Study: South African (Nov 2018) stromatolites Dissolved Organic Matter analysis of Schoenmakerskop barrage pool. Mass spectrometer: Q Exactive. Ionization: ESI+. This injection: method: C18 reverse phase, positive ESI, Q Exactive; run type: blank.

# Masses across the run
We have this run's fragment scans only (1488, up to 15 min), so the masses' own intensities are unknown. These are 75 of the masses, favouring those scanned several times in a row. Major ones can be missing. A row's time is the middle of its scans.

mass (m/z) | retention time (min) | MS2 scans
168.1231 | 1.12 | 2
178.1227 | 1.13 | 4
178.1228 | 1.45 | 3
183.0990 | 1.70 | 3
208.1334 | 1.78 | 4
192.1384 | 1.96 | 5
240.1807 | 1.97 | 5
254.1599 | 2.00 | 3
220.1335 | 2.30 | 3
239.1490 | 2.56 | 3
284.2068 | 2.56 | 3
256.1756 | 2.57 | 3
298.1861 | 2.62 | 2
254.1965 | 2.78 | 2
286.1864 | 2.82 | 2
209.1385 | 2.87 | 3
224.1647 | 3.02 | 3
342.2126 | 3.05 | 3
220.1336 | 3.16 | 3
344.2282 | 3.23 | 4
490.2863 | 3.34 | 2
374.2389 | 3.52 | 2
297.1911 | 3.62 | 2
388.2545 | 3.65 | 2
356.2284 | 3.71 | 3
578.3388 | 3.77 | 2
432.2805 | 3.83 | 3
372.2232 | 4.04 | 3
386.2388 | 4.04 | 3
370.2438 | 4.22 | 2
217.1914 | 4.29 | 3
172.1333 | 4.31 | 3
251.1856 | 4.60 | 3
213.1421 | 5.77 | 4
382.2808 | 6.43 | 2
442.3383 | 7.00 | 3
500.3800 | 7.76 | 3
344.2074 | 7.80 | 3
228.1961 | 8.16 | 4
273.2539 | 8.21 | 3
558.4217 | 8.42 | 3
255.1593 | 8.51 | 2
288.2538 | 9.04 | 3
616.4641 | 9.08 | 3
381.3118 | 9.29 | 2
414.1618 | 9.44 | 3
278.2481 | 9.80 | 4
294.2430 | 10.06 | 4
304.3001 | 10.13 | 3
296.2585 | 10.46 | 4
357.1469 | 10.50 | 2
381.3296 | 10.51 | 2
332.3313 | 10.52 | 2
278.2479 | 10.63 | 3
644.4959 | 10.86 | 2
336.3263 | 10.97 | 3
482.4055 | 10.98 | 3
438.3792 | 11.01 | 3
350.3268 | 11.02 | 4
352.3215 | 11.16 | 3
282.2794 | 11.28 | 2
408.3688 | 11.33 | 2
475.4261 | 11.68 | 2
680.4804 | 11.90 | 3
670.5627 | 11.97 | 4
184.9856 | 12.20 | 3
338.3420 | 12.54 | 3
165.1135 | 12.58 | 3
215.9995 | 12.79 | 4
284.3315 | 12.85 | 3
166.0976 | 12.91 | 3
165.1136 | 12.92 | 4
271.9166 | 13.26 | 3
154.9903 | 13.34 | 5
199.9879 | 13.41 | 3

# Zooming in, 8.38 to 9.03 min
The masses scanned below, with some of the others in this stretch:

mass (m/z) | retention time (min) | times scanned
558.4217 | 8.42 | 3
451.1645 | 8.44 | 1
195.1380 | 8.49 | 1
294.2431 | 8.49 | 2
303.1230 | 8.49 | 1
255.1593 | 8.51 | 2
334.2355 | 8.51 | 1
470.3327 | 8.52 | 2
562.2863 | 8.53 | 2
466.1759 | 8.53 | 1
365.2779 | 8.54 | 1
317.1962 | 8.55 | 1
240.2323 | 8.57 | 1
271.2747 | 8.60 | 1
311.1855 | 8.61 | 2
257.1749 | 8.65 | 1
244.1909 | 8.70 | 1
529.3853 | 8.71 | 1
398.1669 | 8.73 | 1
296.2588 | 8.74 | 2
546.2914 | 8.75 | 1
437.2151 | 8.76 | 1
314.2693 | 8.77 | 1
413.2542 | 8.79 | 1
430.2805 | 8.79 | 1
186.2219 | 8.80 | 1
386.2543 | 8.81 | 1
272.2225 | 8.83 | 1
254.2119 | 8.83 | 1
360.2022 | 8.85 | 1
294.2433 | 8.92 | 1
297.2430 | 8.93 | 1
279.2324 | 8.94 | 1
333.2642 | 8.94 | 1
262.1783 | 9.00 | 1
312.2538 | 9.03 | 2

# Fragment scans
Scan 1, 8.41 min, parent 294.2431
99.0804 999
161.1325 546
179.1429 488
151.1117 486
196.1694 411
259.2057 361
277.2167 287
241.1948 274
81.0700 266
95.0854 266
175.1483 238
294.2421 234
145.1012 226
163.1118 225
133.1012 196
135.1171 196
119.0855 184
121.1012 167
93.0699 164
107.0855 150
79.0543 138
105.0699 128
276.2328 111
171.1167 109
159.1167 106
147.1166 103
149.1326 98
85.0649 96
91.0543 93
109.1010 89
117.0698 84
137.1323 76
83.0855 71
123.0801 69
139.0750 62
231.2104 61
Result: Ion formula C18H32NO2+; adduct and structure open.
Peaks:
  79.0543: C6H7+
  81.0700: C6H9+
  83.0855: C6H11+
  85.0649: C5H9O+
  91.0543: C7H7+
  93.0699: C7H9+
  95.0854: C7H11+
  99.0804: C6H11O+
  105.0699: C8H9+
  107.0855: C8H11+
  109.1010: C8H13+
  117.0698: C9H9+
  119.0855: C9H11+
  121.1012: C9H13+
  123.0801: C8H11O+
  133.1012: C10H13+
  135.1171: C10H15+
  137.1323: C10H17+
  139.0750: C8H11O2+
  145.1012: C11H13+
  147.1166: C11H15+
  149.1326: C11H17+
  151.1117: C10H15O+
  159.1167: C12H15+
  161.1325: C12H17+
  163.1118: C11H15O+
  175.1483: C13H19+
  179.1429: C12H19O+
  196.1694: C12H22NO+ loss of C6H10O
  231.2104: C17H27+ loss of CH5NO2
  241.1948: C18H25+ loss of 2 H2O + NH3
  259.2057: C18H27O+ loss of H2O + NH3
  276.2328: C18H30NO+ loss of H2O
  277.2167: C18H29O2+ loss of NH3
  294.2421: precursor

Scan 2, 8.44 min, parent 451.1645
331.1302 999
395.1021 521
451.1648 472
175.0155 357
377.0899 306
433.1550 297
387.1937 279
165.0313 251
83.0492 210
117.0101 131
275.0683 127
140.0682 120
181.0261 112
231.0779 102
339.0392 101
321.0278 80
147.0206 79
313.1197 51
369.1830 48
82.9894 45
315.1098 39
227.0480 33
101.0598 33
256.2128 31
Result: Neutral losses: C4H8 to 395.1021. Ranked ion formulas (unconfirmed): C19H33O8P2+, score 0.81; C24H29NaO5P+, score 0.11. Top candidate: [M+H]+ of C19H32O8P2. Under C19H33O8P2+: fragments: 433.1550 C19H31O7P2+, 395.1021 C15H25O8P2+, 369.1830 C19H30O5P+, 339.0392 C11H17O8P2+, 321.0278 C11H15O7P2+, 313.1197 C15H22O5P+, 231.0779 C10H16O4P+, 181.0261 C5H10O5P+, 175.0155 C6H8O4P+, 165.0313 C5H10O4P+, 147.0206 C5H8O3P+, 83.0492 C5H7O+, 82.9894 H4O3P+.

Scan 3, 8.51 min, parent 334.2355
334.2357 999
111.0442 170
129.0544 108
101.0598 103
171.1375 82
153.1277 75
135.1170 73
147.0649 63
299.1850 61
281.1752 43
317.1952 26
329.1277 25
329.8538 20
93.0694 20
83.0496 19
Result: Low-mass fragments fit 171.1375 C10H19O2+, 153.1277 C10H17O+, 135.1170 C10H15+, 129.0544 C6H9O3+, 111.0442 C6H7O2+, 101.0598 C5H9O2+, 93.0694 C7H9+, 83.0496 C5H7O+.

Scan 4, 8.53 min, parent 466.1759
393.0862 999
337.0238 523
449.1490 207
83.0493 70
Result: Neutral losses: NH3 to 449.1490. Ranked ion formulas (unconfirmed): C28H24N3O4+, score 0.57; C19H34NO8P2+, score 0.25; C24H30NNaO5P+, score 0.09. Under C28H24N3O4+: assigned ions: 449.1490 C28H21N2O4+, 393.0862 C24H13N2O4+, 83.0493 C5H7O+.

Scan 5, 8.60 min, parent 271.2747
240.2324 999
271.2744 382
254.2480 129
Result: [M+H]+ of C16H34N2O; a weak lead is N-[3-(methylamino)propyl]dodecanamide, CCCCCCCCCCCC(=O)NCCCNC or something close to it.
Peaks:
  240.2324: C15H30NO+ loss of CH5N
  254.2480: C16H32NO+ loss of NH3
  271.2744: precursor

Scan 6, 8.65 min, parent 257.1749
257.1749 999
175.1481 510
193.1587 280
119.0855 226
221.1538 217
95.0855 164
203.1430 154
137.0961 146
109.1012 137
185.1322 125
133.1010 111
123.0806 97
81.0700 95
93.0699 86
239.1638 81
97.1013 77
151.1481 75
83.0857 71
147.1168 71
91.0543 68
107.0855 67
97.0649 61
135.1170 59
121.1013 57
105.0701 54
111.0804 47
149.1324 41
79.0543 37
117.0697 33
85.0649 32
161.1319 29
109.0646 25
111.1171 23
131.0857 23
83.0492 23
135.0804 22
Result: Tentatively the lipid FA 14:2;O2 (C14H24O4, [M+H]+).
Peaks:
  79.0543: C6H7+
  81.0700: C6H9+
  83.0492: C5H7O+
  83.0857: C6H11+
  85.0649: C5H9O+
  91.0543: C7H7+
  93.0699: C7H9+
  95.0855: C7H11+
  97.0649: C6H9O+
  97.1013: C7H13+
  105.0701: C8H9+
  107.0855: C8H11+
  109.0646: C7H9O+
  109.1012: C8H13+
  111.0804: C7H11O+
  111.1171: C8H15+
  117.0697: C9H9+
  119.0855: C9H11+
  121.1013: C9H13+
  123.0806: C8H11O+
  131.0857: C10H11+
  133.1010: C10H13+
  135.0804: C9H11O+
  135.1170: C10H15+
  137.0961: C9H13O+
  147.1168: C11H15+
  149.1324: C11H17+
  151.1481: C11H19+
  161.1319: C12H17+
  175.1481: C13H19+
  185.1322: C14H17+
  193.1587: C13H21O+ loss of CH2O2 + H2O
  203.1430: C14H19O+ loss of 3 H2O
  221.1538: C14H21O2+ loss of 2 H2O
  239.1638: C14H23O3+ loss of H2O
  257.1749: precursor

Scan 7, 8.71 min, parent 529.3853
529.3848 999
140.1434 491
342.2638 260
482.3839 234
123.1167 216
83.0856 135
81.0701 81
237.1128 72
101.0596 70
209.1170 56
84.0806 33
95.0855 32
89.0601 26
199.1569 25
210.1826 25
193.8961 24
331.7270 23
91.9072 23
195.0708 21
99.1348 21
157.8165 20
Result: Ion C28H53N2O7+, likely [M+H]+ of C28H52N2O7; structure open.
Peaks:
  81.0701: C6H9+
  83.0856: C6H11+
  84.0806: C5H10N+
  95.0855: C7H11+
  101.0596: C5H9O2+
  123.1167: C9H15+
  140.1434: C9H18N+
  209.1170: C12H17O3+
  237.1128: C13H17O4+
  342.2638: C19H36NO4+
  529.3848: precursor

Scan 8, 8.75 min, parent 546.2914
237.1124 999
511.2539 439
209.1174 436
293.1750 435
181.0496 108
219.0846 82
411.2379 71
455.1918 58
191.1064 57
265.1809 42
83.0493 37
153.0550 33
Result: Ion formula probably C26H44NO11+.
Peaks:
  181.0496: C9H9O4+
  191.1064: C12H15O2+
  209.1174: C12H17O3+
  237.1124: C13H17O4+
  293.1750: C17H25O4+
  411.2379: C22H35O7+
  511.2539: C26H39O10+ loss of H2O + NH3

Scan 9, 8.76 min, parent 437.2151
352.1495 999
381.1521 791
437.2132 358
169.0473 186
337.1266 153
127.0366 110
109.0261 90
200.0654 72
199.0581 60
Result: Ion formula probably C21H34NaO8+.
Peaks:
  109.0261: C4H6NaO2+
  127.0366: C4H8NaO3+
  169.0473: C6H10NaO4+
  199.0581: C7H12NaO5+
  337.1266: C15H22NaO7+
  352.1495: C16H25NaO7+•
  381.1521: C17H26NaO8+ loss of C4H8
  437.2132: precursor

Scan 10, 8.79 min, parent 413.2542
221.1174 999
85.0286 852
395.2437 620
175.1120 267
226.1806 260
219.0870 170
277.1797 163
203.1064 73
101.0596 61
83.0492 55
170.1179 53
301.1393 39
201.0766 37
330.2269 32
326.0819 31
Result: Ion C22H37O7+, likely [M+H]+ of C22H36O7; structure open.
Peaks:
  83.0492: C5H7O+
  85.0286: C4H5O2+
  101.0596: C5H9O2+
  175.1120: C12H15O+
  203.1064: C13H15O2+
  219.0870: C9H15O6+
  221.1174: C13H17O3+
  277.1797: C17H25O3+
  395.2437: C22H35O6+ loss of H2O

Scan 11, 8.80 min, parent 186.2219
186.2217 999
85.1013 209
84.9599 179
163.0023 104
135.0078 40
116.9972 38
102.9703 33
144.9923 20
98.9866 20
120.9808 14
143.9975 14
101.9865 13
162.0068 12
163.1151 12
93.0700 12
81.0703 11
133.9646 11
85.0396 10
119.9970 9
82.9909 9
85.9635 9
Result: Ion formula C12H28N+; adduct and structure open.

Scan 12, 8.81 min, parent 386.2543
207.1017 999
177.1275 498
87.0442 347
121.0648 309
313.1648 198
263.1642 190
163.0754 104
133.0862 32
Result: [M+NH4]+ of C20H32O6, probably Cc1cc(CCC(=O)OCCOCCOCCO)cc(C(C)(C)C)c1O. Likely class: Benzene and substituted derivatives.
Peaks:
  87.0442: C4H7O2+
  121.0648: C8H9O+
  163.0754: C10H11O2+
  177.1275: C12H17O+ (piece *Cc1cc(C)c(O)c(C(C)(C)C)c1)
  207.1017: C12H15O3+
  313.1648: C16H25O6+ (piece *c1cc(CCC(=O)OCCOCCOCCO)cc(C)c1O)
Candidates for C20H32O6 [M+NH4]+, with the chance of each:
  Cc1cc(CCC(=O)OCCOCCOCCO)cc(C(C)(C)C)c1O (80%)
  something else (20%)

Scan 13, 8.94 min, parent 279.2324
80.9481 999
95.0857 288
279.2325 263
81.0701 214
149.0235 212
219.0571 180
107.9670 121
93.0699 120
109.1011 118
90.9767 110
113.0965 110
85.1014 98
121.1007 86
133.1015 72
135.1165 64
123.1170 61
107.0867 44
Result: Ion formula C18H31O2+; adduct and structure open.

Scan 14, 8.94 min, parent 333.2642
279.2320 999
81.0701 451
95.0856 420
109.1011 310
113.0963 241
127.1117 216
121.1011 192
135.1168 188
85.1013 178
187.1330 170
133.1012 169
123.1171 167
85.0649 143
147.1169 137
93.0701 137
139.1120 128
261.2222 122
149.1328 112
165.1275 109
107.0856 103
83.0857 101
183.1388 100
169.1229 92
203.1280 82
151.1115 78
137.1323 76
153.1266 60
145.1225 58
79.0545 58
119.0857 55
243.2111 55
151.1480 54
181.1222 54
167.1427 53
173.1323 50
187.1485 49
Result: Ion C18H37O5+, likely [M+H]+ of C18H36O5; structure open. Likely class: Fatty Acyls.
Peaks:
  79.0545: C6H7+
  81.0701: C6H9+
  83.0857: C6H11+
  85.0649: C5H9O+
  85.1013: C6H13+
  93.0701: C7H9+
  95.0856: C7H11+
  107.0856: C8H11+
  109.1011: C8H13+
  113.0963: C7H13O+
  119.0857: C9H11+
  121.1011: C9H13+
  123.1171: C9H15+
  127.1117: C8H15O+
  133.1012: C10H13+
  135.1168: C10H15+
  137.1323: C10H17+
  139.1120: C9H15O+
  145.1225: C8H17O2+
  147.1169: C11H15+
  149.1328: C11H17+
  151.1115: C10H15O+
  151.1480: C11H19+
  153.1266: C10H17O+
  165.1275: C11H17O+
  167.1427: C11H19O+
  169.1229: C10H17O2+
  173.1323: C13H17+
  181.1222: C11H17O2+
  183.1388: C11H19O2+
  187.1330: C10H19O3+
  203.1280: C10H19O4+
  243.2111: C18H27+
  261.2222: C18H29O+
  279.2320: C18H31O2+ loss of 3 H2O
Candidates for C18H36O5 [M+H]+, with the chance of each:
  9,11,12-trihydroxyoctadecanoic acid, CCCCCCC(O)C(O)CC(O)CCCCCCCC(=O)O (9%)
  10,11,12-trihydroxyoctadecanoic acid, CCCCCCC(O)C(O)C(O)CCCCCCCCC(=O)O (6%)
  9,10,12-trihydroxyoctadecanoic acid, CCCCCCC(O)CC(O)C(O)CCCCCCCC(=O)O (5%)
  something else (80%)

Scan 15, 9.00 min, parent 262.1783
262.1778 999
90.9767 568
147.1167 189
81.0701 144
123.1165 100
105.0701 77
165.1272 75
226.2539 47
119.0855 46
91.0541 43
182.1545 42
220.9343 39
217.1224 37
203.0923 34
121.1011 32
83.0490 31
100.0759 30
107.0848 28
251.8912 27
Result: Low-mass fragments fit 165.1272 C11H17O+, 147.1167 C11H15+, 123.1165 C9H15+, 121.1011 C9H13+, 119.0855 C9H11+, 100.0759 C5H10NO+, 91.0541 C7H7+, 83.0490 C5H7O+, 81.0701 C6H9+.

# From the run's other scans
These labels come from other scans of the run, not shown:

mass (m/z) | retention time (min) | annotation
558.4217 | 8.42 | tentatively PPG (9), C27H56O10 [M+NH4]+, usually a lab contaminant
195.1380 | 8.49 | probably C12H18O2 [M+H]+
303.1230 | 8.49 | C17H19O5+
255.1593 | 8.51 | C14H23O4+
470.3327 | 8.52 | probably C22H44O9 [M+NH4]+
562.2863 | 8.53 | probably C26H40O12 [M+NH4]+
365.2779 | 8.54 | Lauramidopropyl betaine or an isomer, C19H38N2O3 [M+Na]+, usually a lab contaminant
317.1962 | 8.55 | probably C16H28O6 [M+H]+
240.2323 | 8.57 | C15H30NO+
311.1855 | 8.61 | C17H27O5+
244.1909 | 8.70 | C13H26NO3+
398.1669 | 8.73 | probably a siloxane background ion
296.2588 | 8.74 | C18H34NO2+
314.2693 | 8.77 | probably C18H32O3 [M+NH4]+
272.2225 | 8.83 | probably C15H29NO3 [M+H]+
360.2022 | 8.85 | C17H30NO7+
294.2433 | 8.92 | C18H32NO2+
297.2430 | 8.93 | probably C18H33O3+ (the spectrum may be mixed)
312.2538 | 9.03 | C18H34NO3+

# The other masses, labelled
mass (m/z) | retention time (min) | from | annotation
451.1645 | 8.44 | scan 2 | unassigned
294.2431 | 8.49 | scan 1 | C18H32NO2+
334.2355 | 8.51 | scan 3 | unassigned
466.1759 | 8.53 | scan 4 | unassigned
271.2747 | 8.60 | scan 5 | tentatively N-[3-(methylamino)propyl]dodecanamide or an isomer, C16H34N2O [M+H]+, usually a lab contaminant
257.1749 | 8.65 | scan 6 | tentatively FA 14:2;O2, C14H24O4 [M+H]+
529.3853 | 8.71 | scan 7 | probably C28H52N2O7 [M+H]+
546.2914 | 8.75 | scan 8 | tentatively C26H44NO11+
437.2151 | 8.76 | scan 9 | tentatively C21H34NaO8+
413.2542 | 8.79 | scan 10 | probably C22H36O7 [M+H]+
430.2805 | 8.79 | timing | probably [M+NH4]+ of the molecule that gives 413.2542 (C22H36O7)
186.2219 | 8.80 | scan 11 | probably C12H28N+
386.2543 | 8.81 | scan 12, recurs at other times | likely Cc1cc(CCC(=O)OCCOCCOCCO)cc(C(C)(C)C)c1O, C20H32O6 [M+NH4]+, usually a lab contaminant (perhaps background, or a peak's tail)
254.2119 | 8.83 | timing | probably [M+H-H2O]+ of the molecule that gives 272.2225 (C15H29NO3)
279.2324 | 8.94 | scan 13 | probably C18H31O2+
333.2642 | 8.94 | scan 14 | probably C18H36O5 [M+H]+
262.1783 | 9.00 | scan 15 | unassigned

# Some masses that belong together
- At 8.79 min, 2 masses probably come from one molecule, C22H36O7: 413.2542 [M+H]+ and 430.2805 [M+NH4]+.
- At 8.83 min, 2 masses probably come from one molecule, C15H29NO3: 272.2225 [M+H]+ and 254.2119 [M+H-H2O]+.